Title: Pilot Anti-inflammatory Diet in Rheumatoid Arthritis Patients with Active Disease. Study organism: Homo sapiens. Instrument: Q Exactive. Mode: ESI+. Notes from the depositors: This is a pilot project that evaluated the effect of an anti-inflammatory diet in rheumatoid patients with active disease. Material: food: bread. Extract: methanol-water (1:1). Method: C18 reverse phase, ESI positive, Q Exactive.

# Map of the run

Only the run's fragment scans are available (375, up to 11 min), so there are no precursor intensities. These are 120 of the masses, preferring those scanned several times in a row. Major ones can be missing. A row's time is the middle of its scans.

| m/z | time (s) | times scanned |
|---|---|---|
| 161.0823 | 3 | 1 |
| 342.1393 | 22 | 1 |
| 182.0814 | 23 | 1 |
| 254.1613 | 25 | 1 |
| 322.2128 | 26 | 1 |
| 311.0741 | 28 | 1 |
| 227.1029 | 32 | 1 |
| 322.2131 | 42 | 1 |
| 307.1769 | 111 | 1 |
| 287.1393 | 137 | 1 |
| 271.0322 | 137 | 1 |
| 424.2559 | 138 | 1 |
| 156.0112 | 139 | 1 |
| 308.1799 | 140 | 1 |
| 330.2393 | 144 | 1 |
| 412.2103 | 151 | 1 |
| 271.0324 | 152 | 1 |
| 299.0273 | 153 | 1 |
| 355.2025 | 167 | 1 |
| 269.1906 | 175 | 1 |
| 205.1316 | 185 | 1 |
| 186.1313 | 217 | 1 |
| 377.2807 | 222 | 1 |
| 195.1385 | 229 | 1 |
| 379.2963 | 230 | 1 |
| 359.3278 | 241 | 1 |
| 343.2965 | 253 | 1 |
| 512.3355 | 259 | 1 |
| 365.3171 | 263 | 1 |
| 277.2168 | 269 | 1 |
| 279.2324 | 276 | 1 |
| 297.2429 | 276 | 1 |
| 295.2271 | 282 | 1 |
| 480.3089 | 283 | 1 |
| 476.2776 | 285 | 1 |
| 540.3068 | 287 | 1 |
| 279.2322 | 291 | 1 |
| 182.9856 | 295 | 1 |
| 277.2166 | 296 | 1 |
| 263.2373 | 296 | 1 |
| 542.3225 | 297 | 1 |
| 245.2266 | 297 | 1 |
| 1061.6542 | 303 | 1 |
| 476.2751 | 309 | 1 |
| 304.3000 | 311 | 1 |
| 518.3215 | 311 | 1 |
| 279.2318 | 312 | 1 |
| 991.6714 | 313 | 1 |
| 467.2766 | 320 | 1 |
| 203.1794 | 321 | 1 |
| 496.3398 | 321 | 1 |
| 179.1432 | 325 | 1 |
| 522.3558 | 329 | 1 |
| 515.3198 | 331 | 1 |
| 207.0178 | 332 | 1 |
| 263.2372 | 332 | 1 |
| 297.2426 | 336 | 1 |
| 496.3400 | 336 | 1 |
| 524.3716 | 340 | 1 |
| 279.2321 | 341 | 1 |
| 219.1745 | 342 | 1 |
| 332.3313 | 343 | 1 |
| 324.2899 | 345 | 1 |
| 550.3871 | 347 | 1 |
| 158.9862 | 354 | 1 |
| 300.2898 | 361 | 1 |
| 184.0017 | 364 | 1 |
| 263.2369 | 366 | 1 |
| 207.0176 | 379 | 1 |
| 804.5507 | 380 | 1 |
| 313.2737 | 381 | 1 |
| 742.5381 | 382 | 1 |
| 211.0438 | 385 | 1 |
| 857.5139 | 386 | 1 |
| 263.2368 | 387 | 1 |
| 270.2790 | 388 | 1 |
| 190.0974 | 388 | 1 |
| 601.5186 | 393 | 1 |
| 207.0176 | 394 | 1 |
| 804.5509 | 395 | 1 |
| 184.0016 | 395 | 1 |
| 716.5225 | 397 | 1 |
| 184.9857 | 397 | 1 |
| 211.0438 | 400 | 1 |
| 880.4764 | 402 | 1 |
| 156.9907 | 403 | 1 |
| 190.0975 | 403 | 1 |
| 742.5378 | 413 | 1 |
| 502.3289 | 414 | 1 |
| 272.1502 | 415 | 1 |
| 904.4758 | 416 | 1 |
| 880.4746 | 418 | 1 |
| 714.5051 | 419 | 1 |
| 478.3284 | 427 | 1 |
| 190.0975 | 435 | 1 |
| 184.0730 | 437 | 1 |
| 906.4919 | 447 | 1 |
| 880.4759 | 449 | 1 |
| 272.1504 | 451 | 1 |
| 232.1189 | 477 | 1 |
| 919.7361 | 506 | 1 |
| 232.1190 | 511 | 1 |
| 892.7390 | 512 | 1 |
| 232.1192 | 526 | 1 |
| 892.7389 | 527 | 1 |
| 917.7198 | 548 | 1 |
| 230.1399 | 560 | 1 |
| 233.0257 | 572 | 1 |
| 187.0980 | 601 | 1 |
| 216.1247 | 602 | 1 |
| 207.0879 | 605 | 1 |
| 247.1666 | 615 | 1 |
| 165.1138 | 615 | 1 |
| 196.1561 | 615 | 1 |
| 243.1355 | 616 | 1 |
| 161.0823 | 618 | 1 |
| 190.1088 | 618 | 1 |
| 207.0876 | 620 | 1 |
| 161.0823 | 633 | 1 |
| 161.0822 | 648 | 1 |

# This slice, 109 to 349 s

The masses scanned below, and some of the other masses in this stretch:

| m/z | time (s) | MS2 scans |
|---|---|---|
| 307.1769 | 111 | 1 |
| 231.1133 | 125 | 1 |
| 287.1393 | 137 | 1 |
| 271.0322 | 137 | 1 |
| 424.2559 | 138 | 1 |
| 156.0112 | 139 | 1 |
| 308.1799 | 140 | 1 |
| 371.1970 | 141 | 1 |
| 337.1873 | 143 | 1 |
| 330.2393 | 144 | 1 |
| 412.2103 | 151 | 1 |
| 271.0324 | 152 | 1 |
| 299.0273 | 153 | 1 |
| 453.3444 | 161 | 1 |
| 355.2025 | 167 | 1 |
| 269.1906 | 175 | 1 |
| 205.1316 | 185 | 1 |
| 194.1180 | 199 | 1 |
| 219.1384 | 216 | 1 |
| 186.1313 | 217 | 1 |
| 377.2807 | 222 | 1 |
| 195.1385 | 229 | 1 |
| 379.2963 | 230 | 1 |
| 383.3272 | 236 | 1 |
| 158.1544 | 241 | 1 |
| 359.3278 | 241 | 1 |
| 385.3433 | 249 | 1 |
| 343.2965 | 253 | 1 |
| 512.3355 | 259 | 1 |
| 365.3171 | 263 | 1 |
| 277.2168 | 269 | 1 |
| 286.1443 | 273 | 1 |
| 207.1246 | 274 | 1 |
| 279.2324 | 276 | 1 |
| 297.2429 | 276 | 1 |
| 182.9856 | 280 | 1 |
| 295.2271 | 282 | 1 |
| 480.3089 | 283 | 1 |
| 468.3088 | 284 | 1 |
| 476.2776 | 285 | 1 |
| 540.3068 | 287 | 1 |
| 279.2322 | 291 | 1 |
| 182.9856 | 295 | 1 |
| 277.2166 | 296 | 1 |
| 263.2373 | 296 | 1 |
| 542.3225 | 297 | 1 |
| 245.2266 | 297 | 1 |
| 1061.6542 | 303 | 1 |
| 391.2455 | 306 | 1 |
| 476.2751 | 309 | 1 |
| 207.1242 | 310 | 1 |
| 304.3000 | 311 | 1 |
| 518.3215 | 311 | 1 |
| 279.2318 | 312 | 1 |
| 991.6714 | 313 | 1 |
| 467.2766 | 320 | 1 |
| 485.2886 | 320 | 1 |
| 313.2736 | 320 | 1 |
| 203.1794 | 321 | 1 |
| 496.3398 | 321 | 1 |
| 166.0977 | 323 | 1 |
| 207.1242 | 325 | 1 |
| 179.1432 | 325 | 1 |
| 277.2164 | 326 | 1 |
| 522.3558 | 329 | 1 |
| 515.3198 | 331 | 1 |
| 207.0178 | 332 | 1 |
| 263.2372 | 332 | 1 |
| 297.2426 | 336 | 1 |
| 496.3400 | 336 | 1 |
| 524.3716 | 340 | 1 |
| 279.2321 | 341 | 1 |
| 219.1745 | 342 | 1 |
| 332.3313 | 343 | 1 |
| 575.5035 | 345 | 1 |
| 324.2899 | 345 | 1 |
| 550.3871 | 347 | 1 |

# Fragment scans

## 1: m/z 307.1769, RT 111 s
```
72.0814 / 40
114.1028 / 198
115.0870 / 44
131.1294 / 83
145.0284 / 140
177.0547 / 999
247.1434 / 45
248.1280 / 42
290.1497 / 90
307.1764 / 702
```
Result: [M+H]+, C15H22N4O3, c1(OC)cc(C=CC(=O)NCCCCN=C(N)N)ccc1O, Feruloyl agmatine [level 2]. Compound class: Phenylpropanoids and polyketides / Cinnamic acids and derivatives.
Peaks: 307.1764 = C15H23N4O3+ precursor | 177.0547 = C10H9O3+ feruloyl acylium | 145.0284 = C9H5O2+ | 131.1294 = C5H15N4+ (piece *NCCCCN=C(N)N) | 114.1028 = C5H12N3+ (piece *CCCCN=C(N)N) | 72.0814 = C4H10N+

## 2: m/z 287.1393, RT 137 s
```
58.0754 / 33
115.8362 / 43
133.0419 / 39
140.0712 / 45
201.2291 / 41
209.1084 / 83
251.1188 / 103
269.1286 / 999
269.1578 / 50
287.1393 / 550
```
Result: Ion C16H19N2O3+, likely [M+H]+ of C16H18N2O3; structure open. Class: Harmala alkaloids.
Peaks: 287.1393 = C16H19N2O3+ precursor | 269.1286 = C16H17N2O2+ (loss of H2O) | 251.1188 = C16H15N2O+ (loss of 2 H2O) | 209.1084 = C14H13N2+ (loss of C2H6O3) | 140.0712 = C7H10NO2+
Possible structures for C16H18N2O3 [M+H]+ (probability): OCC(O)C(O)CCc1nccc2c1[nH]c1ccccc12 (in silico) 0.11 | not listed 0.89

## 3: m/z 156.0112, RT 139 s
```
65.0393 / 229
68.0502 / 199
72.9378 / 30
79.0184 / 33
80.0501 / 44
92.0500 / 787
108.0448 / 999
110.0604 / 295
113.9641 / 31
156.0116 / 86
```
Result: Ion formula C6H6NO2S+; adduct and structure open. Class: Benzene and substituted derivatives.
Peaks: 156.0116 = C6H6NO2S+ precursor | 108.0448 = C6H6NO+ (loss of OS) | 92.0500 = C6H6N+ (loss of O2S) | 80.0501 = C5H6N+ (loss of CO2S) | 68.0502 = C4H6N+ (loss of C2O2S) | 65.0393 = C5H5+ (loss of CHNO2S)

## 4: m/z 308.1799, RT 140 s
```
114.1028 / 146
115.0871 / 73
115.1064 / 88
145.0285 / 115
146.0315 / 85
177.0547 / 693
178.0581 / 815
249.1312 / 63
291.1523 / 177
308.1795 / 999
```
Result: Low-mass fragments fit 115.0871 C5H11N2O+, 114.1028 C5H12N3+.

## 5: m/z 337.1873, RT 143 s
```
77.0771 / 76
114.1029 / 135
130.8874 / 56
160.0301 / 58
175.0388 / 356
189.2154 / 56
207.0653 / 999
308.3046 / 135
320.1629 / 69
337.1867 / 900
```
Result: [M+H]+ of C16H24N4O4; probably Sinapoylagmatine, COc1cc(C=CC(=O)NCCCCN=C(N)N)cc(OC)c1O or a near isomer. Class: Cinnamic acids and derivatives.
Peaks: 337.1867 = C16H25N4O4+ precursor | 320.1629 = C16H22N3O4+ (loss of NH3) | 207.0653 = C11H11O4+ | 175.0388 = C10H7O3+ | 114.1029 = C5H12N3+
Possible structures for C16H24N4O4 [M+H]+ (probability): Sinapoylagmatine, COc1cc(C=CC(=O)NCCCCN=C(N)N)cc(OC)c1O 0.49 | not listed 0.51

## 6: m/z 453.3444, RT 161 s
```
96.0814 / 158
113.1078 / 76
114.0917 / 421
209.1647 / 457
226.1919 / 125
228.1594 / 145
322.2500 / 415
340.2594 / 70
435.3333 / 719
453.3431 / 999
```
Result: Ion formula C24H45N4O4+; adduct and structure open. Class: Lactams.
Peaks: 453.3431 = C24H45N4O4+ precursor | 435.3333 = C24H43N4O3+ (loss of H2O) | 340.2594 = C18H34N3O3+ | 322.2500 = C18H32N3O2+ | 228.1594 = C12H22NO3+ | 226.1919 = C12H24N3O+ | 209.1647 = C12H21N2O+ | 114.0917 = C6H12NO+ | 113.1078 = C6H13N2+ | 96.0814 = C6H10N+

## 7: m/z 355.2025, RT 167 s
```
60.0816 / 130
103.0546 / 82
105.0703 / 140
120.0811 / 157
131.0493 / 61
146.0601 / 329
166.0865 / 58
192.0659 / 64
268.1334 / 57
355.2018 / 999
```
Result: Ion formula C21H27N2O3+; adduct and structure open.
Peaks: 355.2018 = C21H27N2O3+ precursor | 268.1334 = C17H18NO2+ (loss of C4H9NO) | 192.0659 = C10H10NO3+ | 166.0865 = C9H12NO2+ | 146.0601 = C9H8NO+ | 131.0493 = C9H7O+ | 120.0811 = C8H10N+ | 105.0703 = C8H9+ | 103.0546 = C8H7+ | 60.0816 = C3H10N+

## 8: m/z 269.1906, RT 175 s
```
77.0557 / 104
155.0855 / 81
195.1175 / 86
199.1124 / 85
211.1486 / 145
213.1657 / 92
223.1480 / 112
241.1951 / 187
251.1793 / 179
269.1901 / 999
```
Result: Ion formula C19H25O+; adduct and structure open.
Peaks: 269.1901 = C19H25O+ precursor | 251.1793 = C19H23+ (loss of H2O) | 241.1951 = C18H25+ (loss of CO) | 223.1480 = C17H19+ (loss of C2H6O) | 211.1486 = C16H19+ (loss of C3H6O) | 199.1124 = C14H15O+ (loss of C5H10) | 195.1175 = C15H15+ (loss of C4H10O) | 155.0855 = C12H11+

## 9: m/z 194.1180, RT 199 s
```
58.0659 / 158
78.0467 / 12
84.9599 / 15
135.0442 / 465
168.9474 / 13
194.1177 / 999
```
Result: Ion C11H16NO2+, likely [M+H]+ of C11H15NO2; structure open.
Peaks: 194.1177 = C11H16NO2+ precursor | 135.0442 = C8H7O2+ (loss of C3H9N) | 58.0659 = C3H8N+
Possible structures for C11H15NO2 [M+H]+ (probability): 1,3-Benzodioxolylbutanamine, CCC(N)Cc1ccc2c(c1)OCO2 0.18 | 3-[[ethyl(methyl)amino]methyl]benzoic acid, CCN(C)Cc1cccc(C(=O)O)c1 0.06 | not listed 0.76

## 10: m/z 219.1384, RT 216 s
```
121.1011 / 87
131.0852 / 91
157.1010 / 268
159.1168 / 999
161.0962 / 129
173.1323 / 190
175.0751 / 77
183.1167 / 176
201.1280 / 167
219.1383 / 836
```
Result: Ion formula C14H19O2+; adduct and structure open.
Peaks: 219.1383 = C14H19O2+ precursor | 201.1280 = C14H17O+ (loss of H2O) | 183.1167 = C14H15+ (loss of 2 H2O) | 175.0751 = C11H11O2+ (loss of C3H8) | 173.1323 = C13H17+ (loss of CH2O2) | 161.0962 = C11H13O+ (loss of C3H6O) | 159.1168 = C12H15+ (loss of C2H4O2) | 157.1010 = C12H13+ (loss of C2H6O2) | 131.0852 = C10H11+ (loss of C4H8O2) | 121.1011 = C9H13+ (loss of C5H6O2)

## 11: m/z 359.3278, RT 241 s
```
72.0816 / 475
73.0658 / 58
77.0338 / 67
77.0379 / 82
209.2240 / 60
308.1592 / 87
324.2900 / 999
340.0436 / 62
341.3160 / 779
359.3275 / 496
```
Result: Ion C20H43N2O3+, likely [M+H]+ of C20H42N2O3; structure open.
Peaks: 359.3275 = C20H43N2O3+ precursor | 341.3160 = C20H41N2O2+ (loss of H2O) | 324.2900 = C20H38NO2+ (loss of H2O + NH3) | 77.0379 = C6H5+ | 73.0658 = C4H9O+ | 72.0816 = C4H10N+
Possible structures for C20H42N2O3 [M+H]+ (probability): NCCCCNC(=O)CCCCCCCCC(O)CCCCCCO (in silico) 0.09 | NCCCCNC(=O)CCCCCCCC(O)CCCCCCCO (in silico) 0.07 | not listed 0.84

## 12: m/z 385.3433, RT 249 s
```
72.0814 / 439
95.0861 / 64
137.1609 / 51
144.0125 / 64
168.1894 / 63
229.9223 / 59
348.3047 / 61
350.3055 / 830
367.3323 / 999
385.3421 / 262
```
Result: Ion C22H45N2O3+, likely [M+H]+ of C22H44N2O3; structure open.
Peaks: 385.3421 = C22H45N2O3+ precursor | 367.3323 = C22H43N2O2+ (loss of H2O) | 350.3055 = C22H40NO2+ (loss of H2O + NH3) | 95.0861 = C7H11+ | 72.0814 = C4H10N+

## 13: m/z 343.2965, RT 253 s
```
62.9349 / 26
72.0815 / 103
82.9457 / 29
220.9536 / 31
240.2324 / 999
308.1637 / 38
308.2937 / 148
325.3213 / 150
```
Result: Ion formula C19H39N2O3+; adduct and structure open.
Peaks: 240.2324 = C15H30NO+ | 72.0815 = C4H10N+

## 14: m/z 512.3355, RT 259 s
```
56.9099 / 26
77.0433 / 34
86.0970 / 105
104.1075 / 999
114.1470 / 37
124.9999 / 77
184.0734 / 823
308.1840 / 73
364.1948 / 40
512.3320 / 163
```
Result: A weak lead: LPC 16:0;O, C24H50NO8P, [M+H]+.
Peaks: 512.3320 = C24H51NO8P+ precursor | 184.0734 = C5H15NO4P+ | 124.9999 = C2H6O4P+ | 104.1075 = C5H14NO+ | 86.0970 = C5H12N+

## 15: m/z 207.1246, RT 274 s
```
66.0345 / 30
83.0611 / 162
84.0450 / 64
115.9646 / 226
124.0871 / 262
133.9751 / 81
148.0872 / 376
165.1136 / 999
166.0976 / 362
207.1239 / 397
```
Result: Ion formula C10H15N4O+; adduct and structure open.
Peaks: 207.1239 = C10H15N4O+ precursor | 166.0976 = C8H12N3O+ (loss of C2H3N) | 165.1136 = C8H13N4+ (loss of C2H2O) | 148.0872 = C8H10N3+ (loss of C2H5NO) | 124.0871 = C6H10N3+ (loss of C4H5NO) | 84.0450 = C4H6NO+ | 83.0611 = C4H7N2+

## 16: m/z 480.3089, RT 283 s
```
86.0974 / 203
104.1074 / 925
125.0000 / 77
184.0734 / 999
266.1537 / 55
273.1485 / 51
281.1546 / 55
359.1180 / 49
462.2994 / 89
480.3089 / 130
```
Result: Lipid: LPC 15:1 (C23H46NO7P, [M+H]+).
Peaks: 480.3089 = C23H47NO7P+ precursor | 462.2994 = C23H45NO6P+ (loss of H2O) | 266.1537 = C11H25NO4P+ | 184.0734 = C5H15NO4P+ | 125.0000 = C2H6O4P+ | 104.1074 = C5H14NO+ | 86.0974 = C5H12N+

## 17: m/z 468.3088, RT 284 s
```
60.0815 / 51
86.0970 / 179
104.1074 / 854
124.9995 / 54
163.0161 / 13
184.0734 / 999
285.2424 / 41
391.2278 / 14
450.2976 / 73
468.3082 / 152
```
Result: lysophosphatidylcholine; LPC 14:0; C22H46NO7P; [M+H]+. Branching and the place of the chain on the backbone are not determined.
Peaks: 468.3082 = C22H47NO7P+ precursor | 450.2976 = C22H45NO6P+ (loss of H2O) | 285.2424 = C17H33O3+ | 184.0734 = C5H15NO4P+ | 124.9995 = C2H6O4P+ | 104.1074 = C5H14NO+ | 86.0970 = C5H12N+ | 60.0815 = C3H10N+

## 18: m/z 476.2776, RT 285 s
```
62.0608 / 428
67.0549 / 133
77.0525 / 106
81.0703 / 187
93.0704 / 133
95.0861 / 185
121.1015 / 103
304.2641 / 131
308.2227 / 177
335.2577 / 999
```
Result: lysophosphatidylethanolamine; LPE 18:3; C23H42NO7P; [M+H]+.
Peaks: 335.2577 = C21H35O3+ | 308.2227 = C18H30NO3+ | 304.2641 = C20H34NO+ | 121.1015 = C9H13+ | 95.0861 = C7H11+ | 93.0704 = C7H9+ | 81.0703 = C6H9+ | 67.0549 = C5H7+ | 62.0608 = C2H8NO+

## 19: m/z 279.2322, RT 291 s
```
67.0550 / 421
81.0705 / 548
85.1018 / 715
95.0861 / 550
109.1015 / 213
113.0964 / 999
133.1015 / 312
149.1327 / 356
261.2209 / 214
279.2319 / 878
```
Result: Ion formula C18H31O2+; adduct and structure open. Class: Fatty Acyls.
Peaks: 279.2319 = C18H31O2+ precursor | 261.2209 = C18H29O+ (loss of H2O) | 149.1327 = C11H17+ | 133.1015 = C10H13+ | 113.0964 = C7H13O+ | 109.1015 = C8H13+ | 95.0861 = C7H11+ | 85.1018 = C6H13+ | 81.0705 = C6H9+ | 67.0550 = C5H7+

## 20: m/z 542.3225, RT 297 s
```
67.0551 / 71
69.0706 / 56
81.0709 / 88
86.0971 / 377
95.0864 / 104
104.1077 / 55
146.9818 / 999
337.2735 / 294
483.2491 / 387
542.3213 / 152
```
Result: Ion C26H50NNaO7P+, likely [M+Na]+ of C26H50NO7P; structure open. Class: Glycerophospholipids.
Peaks: 542.3213 = C26H50NNaO7P+ precursor | 483.2491 = C23H41NaO7P+ (loss of C3H9N) | 146.9818 = C2H5NaO4P+ | 104.1077 = C5H14NO+ | 95.0864 = C7H11+ | 86.0971 = C5H12N+ | 81.0709 = C6H9+ | 69.0706 = C5H9+ | 67.0551 = C5H7+

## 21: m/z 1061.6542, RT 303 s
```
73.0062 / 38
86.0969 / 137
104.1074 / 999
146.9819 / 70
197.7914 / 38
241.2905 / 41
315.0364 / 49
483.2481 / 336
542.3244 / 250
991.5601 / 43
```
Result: Ion formula C52H100N2NaO14P2+; adduct and structure open. Class: Glycerophospholipids.
Peaks: 241.2905 = C17H37+ | 146.9819 = C2H5NaO4P+ | 104.1074 = C5H14NO+ | 86.0969 = C5H12N+

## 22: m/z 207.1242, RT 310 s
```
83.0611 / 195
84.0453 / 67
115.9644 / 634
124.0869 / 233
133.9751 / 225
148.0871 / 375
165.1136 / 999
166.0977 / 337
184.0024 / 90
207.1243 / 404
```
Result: Ion formula C10H15N4O+; adduct and structure open.
Peaks: 207.1243 = C10H15N4O+ precursor | 166.0977 = C8H12N3O+ (loss of C2H3N) | 165.1136 = C8H13N4+ (loss of C2H2O) | 148.0871 = C8H10N3+ (loss of C2H5NO) | 124.0869 = C6H10N3+ (loss of C4H5NO) | 84.0453 = C4H6NO+ | 83.0611 = C4H7N2+

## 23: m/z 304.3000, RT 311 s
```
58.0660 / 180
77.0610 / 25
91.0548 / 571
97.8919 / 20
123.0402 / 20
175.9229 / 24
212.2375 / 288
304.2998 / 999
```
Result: Ion formula C21H38N+; adduct and structure open. Class: Benzene and substituted derivatives.
Peaks: 304.2998 = C21H38N+ precursor | 212.2375 = C14H30N+ (loss of C7H8) | 91.0548 = C7H7+ | 58.0660 = C3H8N+

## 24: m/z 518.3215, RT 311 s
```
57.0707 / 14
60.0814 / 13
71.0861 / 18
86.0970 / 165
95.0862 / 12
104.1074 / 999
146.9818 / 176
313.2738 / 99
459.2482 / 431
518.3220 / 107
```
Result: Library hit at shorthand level: LPC 16:0 | C24H50NO7P | [M+Na]+. Branching and the place of the chain on the backbone are not determined.
Peaks: 518.3220 = C24H50NNaO7P+ precursor | 459.2482 = C21H41NaO7P+ (loss of C3H9N) | 313.2738 = C19H37O3+ | 146.9818 = C2H5NaO4P+ | 104.1074 = C5H14NO+ | 95.0862 = C7H11+ | 86.0970 = C5H12N+

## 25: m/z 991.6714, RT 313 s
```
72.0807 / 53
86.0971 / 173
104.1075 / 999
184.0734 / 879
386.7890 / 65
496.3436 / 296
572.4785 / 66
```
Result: Elutes with scan 24, and together they fit one molecule, C24H50NO7P, as [M+Na]+ there and [2M+H]+ here. The ion is then C48H101N2O14P2+.
Peaks: 184.0734 = C5H15NO4P+ | 104.1075 = C5H14NO+ | 86.0971 = C5H12N+ | 72.0807 = C4H10N+

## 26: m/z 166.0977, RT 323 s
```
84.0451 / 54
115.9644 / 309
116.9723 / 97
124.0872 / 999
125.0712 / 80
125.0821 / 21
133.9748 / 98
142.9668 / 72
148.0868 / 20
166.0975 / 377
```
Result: Ion C8H12N3O+, likely [M+H]+ of C8H11N3O; structure open.
Peaks: 166.0975 = C8H12N3O+ precursor | 125.0712 = C6H9N2O+ (loss of C2H3N) | 124.0872 = C6H10N3+ (loss of C2H2O) | 84.0451 = C4H6NO+ (loss of C4H6N2)

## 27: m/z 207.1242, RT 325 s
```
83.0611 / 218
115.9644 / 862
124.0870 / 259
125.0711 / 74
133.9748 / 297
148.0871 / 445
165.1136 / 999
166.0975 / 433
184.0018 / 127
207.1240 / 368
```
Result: Ion formula C10H15N4O+; adduct and structure open.
Peaks: 207.1240 = C10H15N4O+ precursor | 166.0975 = C8H12N3O+ (loss of C2H3N) | 165.1136 = C8H13N4+ (loss of C2H2O) | 148.0871 = C8H10N3+ (loss of C2H5NO) | 125.0711 = C6H9N2O+ (loss of C4H6N2) | 124.0870 = C6H10N3+ (loss of C4H5NO) | 83.0611 = C4H7N2+

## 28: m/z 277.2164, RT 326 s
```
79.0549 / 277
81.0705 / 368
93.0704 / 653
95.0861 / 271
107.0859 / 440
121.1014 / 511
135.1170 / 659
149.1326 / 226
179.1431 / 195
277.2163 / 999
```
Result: Ion formula C18H29O2+; adduct and structure open.
Peaks: 277.2163 = C18H29O2+ precursor | 179.1431 = C12H19O+ (loss of C6H10O) | 149.1326 = C11H17+ | 135.1170 = C10H15+ | 121.1014 = C9H13+ | 107.0859 = C8H11+ | 95.0861 = C7H11+ | 93.0704 = C7H9+ | 81.0705 = C6H9+ | 79.0549 = C6H7+

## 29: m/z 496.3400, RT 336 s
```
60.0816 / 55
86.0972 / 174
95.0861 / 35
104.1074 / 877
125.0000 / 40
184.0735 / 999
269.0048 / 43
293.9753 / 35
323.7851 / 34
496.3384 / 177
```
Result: Lipid: LPC 16:0 (C24H50NO7P, [M+H]+). The spectrum gives chain length, not branching or attachment site.
Peaks: 496.3384 = C24H51NO7P+ precursor | 184.0735 = C5H15NO4P+ | 104.1074 = C5H14NO+ | 86.0972 = C5H12N+ | 60.0816 = C3H10N+

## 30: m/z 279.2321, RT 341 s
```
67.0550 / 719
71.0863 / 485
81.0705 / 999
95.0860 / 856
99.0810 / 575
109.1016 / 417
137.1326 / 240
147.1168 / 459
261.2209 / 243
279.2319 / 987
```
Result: Ion formula C18H31O2+; adduct and structure open.
Peaks: 279.2319 = C18H31O2+ precursor | 261.2209 = C18H29O+ (loss of H2O) | 147.1168 = C11H15+ | 137.1326 = C10H17+ | 109.1016 = C8H13+ | 99.0810 = C6H11O+ | 95.0860 = C7H11+ | 81.0705 = C6H9+ | 71.0863 = C5H11+ | 67.0550 = C5H7+

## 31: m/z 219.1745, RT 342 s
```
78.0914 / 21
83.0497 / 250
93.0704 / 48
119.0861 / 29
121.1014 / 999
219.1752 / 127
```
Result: Ion formula C15H23O+; adduct and structure open. Class: Prenol lipids.
Peaks: 219.1752 = C15H23O+ precursor | 121.1014 = C9H13+ (loss of C6H10O) | 93.0704 = C7H9+ | 83.0497 = C5H7O+
Possible structures for C15H22O [M+H]+ (probability): Curlone, C=C1C=CC(C(C)CC(=O)C=C(C)C)CC1 0.30 | not listed 0.70

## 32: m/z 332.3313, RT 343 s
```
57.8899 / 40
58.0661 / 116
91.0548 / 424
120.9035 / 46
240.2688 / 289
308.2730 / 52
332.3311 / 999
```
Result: Ion formula C23H42N+; adduct and structure open. Class: Benzene and substituted derivatives.
Peaks: 332.3311 = C23H42N+ precursor | 240.2688 = C16H34N+ (loss of C7H8) | 91.0548 = C7H7+ | 58.0661 = C3H8N+

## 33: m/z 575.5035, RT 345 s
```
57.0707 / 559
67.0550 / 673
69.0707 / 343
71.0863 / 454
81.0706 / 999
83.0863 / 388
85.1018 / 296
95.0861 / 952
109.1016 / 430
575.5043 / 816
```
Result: Ion C37H67O4+, likely [M+H-H2O]+ of C37H68O5; structure open. Class: Glycerolipids.
Peaks: 575.5043 = C37H67O4+ precursor | 109.1016 = C8H13+ | 95.0861 = C7H11+ | 85.1018 = C6H13+ | 83.0863 = C6H11+ | 81.0706 = C6H9+ | 71.0863 = C5H11+ | 69.0707 = C5H9+ | 67.0550 = C5H7+ | 57.0707 = C4H9+

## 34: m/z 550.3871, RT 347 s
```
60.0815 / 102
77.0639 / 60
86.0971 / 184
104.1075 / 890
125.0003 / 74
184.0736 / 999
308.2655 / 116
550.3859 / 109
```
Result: Lipid: LPC 20:1 (C28H56NO7P, [M+H]+).
Peaks: 550.3859 = C28H57NO7P+ precursor | 184.0736 = C5H15NO4P+ | 125.0003 = C2H6O4P+ | 104.1075 = C5H14NO+ | 86.0971 = C5H12N+ | 60.0815 = C3H10N+

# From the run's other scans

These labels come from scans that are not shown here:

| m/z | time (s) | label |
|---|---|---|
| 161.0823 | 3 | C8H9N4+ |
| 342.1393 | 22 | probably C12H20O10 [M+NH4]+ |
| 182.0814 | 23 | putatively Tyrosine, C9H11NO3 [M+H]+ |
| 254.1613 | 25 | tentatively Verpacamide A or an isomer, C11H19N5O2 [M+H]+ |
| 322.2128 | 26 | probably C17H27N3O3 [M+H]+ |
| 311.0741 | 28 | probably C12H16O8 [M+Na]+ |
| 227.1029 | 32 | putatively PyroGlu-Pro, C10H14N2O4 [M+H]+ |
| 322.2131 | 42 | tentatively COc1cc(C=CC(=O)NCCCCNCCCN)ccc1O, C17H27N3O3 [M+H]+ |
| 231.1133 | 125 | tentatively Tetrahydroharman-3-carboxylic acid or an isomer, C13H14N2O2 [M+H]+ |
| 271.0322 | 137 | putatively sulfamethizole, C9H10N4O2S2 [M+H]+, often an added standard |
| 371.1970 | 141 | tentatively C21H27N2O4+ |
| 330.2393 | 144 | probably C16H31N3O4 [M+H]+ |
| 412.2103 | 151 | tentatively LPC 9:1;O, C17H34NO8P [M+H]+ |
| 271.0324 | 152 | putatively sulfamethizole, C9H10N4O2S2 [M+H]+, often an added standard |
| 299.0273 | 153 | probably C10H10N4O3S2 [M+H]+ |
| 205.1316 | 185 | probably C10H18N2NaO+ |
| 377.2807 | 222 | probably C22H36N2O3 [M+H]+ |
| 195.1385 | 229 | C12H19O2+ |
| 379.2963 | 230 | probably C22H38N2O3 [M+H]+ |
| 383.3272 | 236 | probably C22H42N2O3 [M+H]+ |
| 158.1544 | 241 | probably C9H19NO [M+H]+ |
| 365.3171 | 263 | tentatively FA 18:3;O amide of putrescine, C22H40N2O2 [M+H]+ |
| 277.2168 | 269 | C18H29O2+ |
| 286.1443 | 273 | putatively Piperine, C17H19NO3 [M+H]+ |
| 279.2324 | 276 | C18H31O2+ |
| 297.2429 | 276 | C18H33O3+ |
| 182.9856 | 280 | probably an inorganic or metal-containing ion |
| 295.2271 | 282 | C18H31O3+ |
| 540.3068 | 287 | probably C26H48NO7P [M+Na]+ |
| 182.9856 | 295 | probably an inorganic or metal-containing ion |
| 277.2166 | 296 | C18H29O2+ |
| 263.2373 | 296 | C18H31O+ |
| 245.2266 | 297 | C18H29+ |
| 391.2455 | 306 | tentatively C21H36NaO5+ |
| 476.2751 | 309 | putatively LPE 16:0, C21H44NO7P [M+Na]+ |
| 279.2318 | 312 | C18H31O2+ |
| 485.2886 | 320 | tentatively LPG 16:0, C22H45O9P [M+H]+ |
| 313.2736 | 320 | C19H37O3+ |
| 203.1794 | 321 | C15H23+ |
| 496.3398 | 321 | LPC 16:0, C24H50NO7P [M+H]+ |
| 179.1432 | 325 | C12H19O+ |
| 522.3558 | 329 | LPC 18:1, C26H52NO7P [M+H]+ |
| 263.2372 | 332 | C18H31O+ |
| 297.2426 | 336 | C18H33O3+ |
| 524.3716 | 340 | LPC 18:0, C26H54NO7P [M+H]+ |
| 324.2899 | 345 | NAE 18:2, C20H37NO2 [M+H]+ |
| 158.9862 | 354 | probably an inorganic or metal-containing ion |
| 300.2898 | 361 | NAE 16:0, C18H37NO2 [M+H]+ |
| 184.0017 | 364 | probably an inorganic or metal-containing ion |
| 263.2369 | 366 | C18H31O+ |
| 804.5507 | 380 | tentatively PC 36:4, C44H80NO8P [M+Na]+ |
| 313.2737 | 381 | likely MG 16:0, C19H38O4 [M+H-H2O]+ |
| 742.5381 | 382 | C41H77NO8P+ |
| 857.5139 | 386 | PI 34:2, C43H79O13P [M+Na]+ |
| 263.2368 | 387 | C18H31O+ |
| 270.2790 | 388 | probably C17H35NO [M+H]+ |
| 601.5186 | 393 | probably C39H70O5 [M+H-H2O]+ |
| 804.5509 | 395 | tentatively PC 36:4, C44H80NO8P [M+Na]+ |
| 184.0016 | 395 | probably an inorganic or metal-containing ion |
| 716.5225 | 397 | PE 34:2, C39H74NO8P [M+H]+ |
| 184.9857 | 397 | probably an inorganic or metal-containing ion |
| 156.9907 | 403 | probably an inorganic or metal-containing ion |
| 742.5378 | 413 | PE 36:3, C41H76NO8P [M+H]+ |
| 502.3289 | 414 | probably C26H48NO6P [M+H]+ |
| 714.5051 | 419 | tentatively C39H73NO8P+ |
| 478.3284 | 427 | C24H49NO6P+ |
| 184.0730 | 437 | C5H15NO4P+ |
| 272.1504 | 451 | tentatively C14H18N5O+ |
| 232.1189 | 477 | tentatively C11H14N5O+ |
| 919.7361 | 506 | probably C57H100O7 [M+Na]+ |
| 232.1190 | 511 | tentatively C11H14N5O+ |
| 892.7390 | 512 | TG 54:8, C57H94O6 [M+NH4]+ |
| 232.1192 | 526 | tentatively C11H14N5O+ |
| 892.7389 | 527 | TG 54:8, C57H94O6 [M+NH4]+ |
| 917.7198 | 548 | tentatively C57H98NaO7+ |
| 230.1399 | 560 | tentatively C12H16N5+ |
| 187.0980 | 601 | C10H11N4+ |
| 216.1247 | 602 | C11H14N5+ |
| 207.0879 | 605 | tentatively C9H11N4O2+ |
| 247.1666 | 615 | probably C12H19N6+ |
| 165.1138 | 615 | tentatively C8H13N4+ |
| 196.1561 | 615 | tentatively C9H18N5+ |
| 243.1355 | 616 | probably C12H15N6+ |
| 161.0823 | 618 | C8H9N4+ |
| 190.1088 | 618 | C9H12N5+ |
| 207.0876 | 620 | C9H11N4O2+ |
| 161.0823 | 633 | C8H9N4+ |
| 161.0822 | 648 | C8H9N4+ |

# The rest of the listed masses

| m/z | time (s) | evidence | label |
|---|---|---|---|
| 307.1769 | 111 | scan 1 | putatively Feruloyl agmatine, C15H22N4O3 [M+H]+ |
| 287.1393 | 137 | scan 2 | probably C16H18N2O3 [M+H]+ |
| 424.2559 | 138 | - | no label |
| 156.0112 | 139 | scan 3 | C6H6NO2S+ |
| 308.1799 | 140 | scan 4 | no label |
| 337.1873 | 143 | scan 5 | likely Sinapoylagmatine or an isomer, C16H24N4O4 [M+H]+ |
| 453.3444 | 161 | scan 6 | C24H45N4O4+ |
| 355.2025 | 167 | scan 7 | C21H27N2O3+ |
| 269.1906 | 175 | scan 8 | C19H25O+ |
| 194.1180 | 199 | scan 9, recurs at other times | probably C11H15NO2 [M+H]+ (perhaps background, or a peak's tail) |
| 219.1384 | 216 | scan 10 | C14H19O2+ |
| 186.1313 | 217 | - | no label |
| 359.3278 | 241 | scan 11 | probably C20H42N2O3 [M+H]+ |
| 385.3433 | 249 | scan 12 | probably C22H44N2O3 [M+H]+ |
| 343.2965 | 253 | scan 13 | C19H39N2O3+ |
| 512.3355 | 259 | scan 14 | tentatively LPC 16:0;O, C24H50NO8P [M+H]+ |
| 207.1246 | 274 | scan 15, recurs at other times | C10H15N4O+ (perhaps background, or a peak's tail) |
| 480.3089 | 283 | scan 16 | LPC 15:1, C23H46NO7P [M+H]+ |
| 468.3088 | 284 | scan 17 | LPC 14:0, C22H46NO7P [M+H]+ |
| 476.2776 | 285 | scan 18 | LPE 18:3, C23H42NO7P [M+H]+ |
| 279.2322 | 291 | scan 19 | C18H31O2+ |
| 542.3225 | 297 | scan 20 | probably C26H50NO7P [M+Na]+ |
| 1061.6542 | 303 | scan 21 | C52H100N2NaO14P2+ |
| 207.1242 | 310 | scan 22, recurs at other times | C10H15N4O+ (perhaps background, or a peak's tail) |
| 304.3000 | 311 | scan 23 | C21H38N+ |
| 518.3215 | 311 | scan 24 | putatively LPC 16:0, C24H50NO7P [M+Na]+ |
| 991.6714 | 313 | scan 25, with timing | probably [2M+H]+ of the molecule that gives 518.3215 (putatively LPC 16:0) |
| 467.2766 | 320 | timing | probably [M+H-H2O]+ of the molecule that gives 485.2886 (tentatively LPG 16:0) |
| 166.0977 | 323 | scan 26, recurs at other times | probably C8H11N3O [M+H]+ (perhaps background, or a peak's tail) |
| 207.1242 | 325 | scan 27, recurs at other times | C10H15N4O+ (perhaps background, or a peak's tail) |
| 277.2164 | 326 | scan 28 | C18H29O2+ |
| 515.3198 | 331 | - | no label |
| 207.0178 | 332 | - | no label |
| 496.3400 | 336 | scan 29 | LPC 16:0, C24H50NO7P [M+H]+ |
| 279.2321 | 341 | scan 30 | C18H31O2+ |
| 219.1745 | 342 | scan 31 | C15H23O+ |
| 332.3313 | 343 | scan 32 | C23H42N+ |
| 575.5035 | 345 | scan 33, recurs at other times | probably C37H68O5 [M+H-H2O]+ (perhaps background, or a peak's tail) |
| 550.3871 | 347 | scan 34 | LPC 20:1, C28H56NO7P [M+H]+ |
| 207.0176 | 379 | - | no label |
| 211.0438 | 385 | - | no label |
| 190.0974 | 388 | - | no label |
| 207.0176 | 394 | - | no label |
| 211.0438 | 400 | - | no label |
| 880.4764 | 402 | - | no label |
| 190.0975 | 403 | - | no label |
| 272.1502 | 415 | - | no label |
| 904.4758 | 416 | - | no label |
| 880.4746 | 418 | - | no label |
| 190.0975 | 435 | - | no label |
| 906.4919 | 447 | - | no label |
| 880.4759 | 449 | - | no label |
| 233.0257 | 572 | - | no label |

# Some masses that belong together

- At 311 s, 2 masses probably come from one molecule, putatively LPC 16:0 (C24H50NO7P): 518.3215 [M+Na]+ and 991.6714 [2M+H]+.
- At 320 s, 2 masses probably come from one molecule, tentatively LPG 16:0 (C22H45O9P): 485.2886 [M+H]+ and 467.2766 [M+H-H2O]+.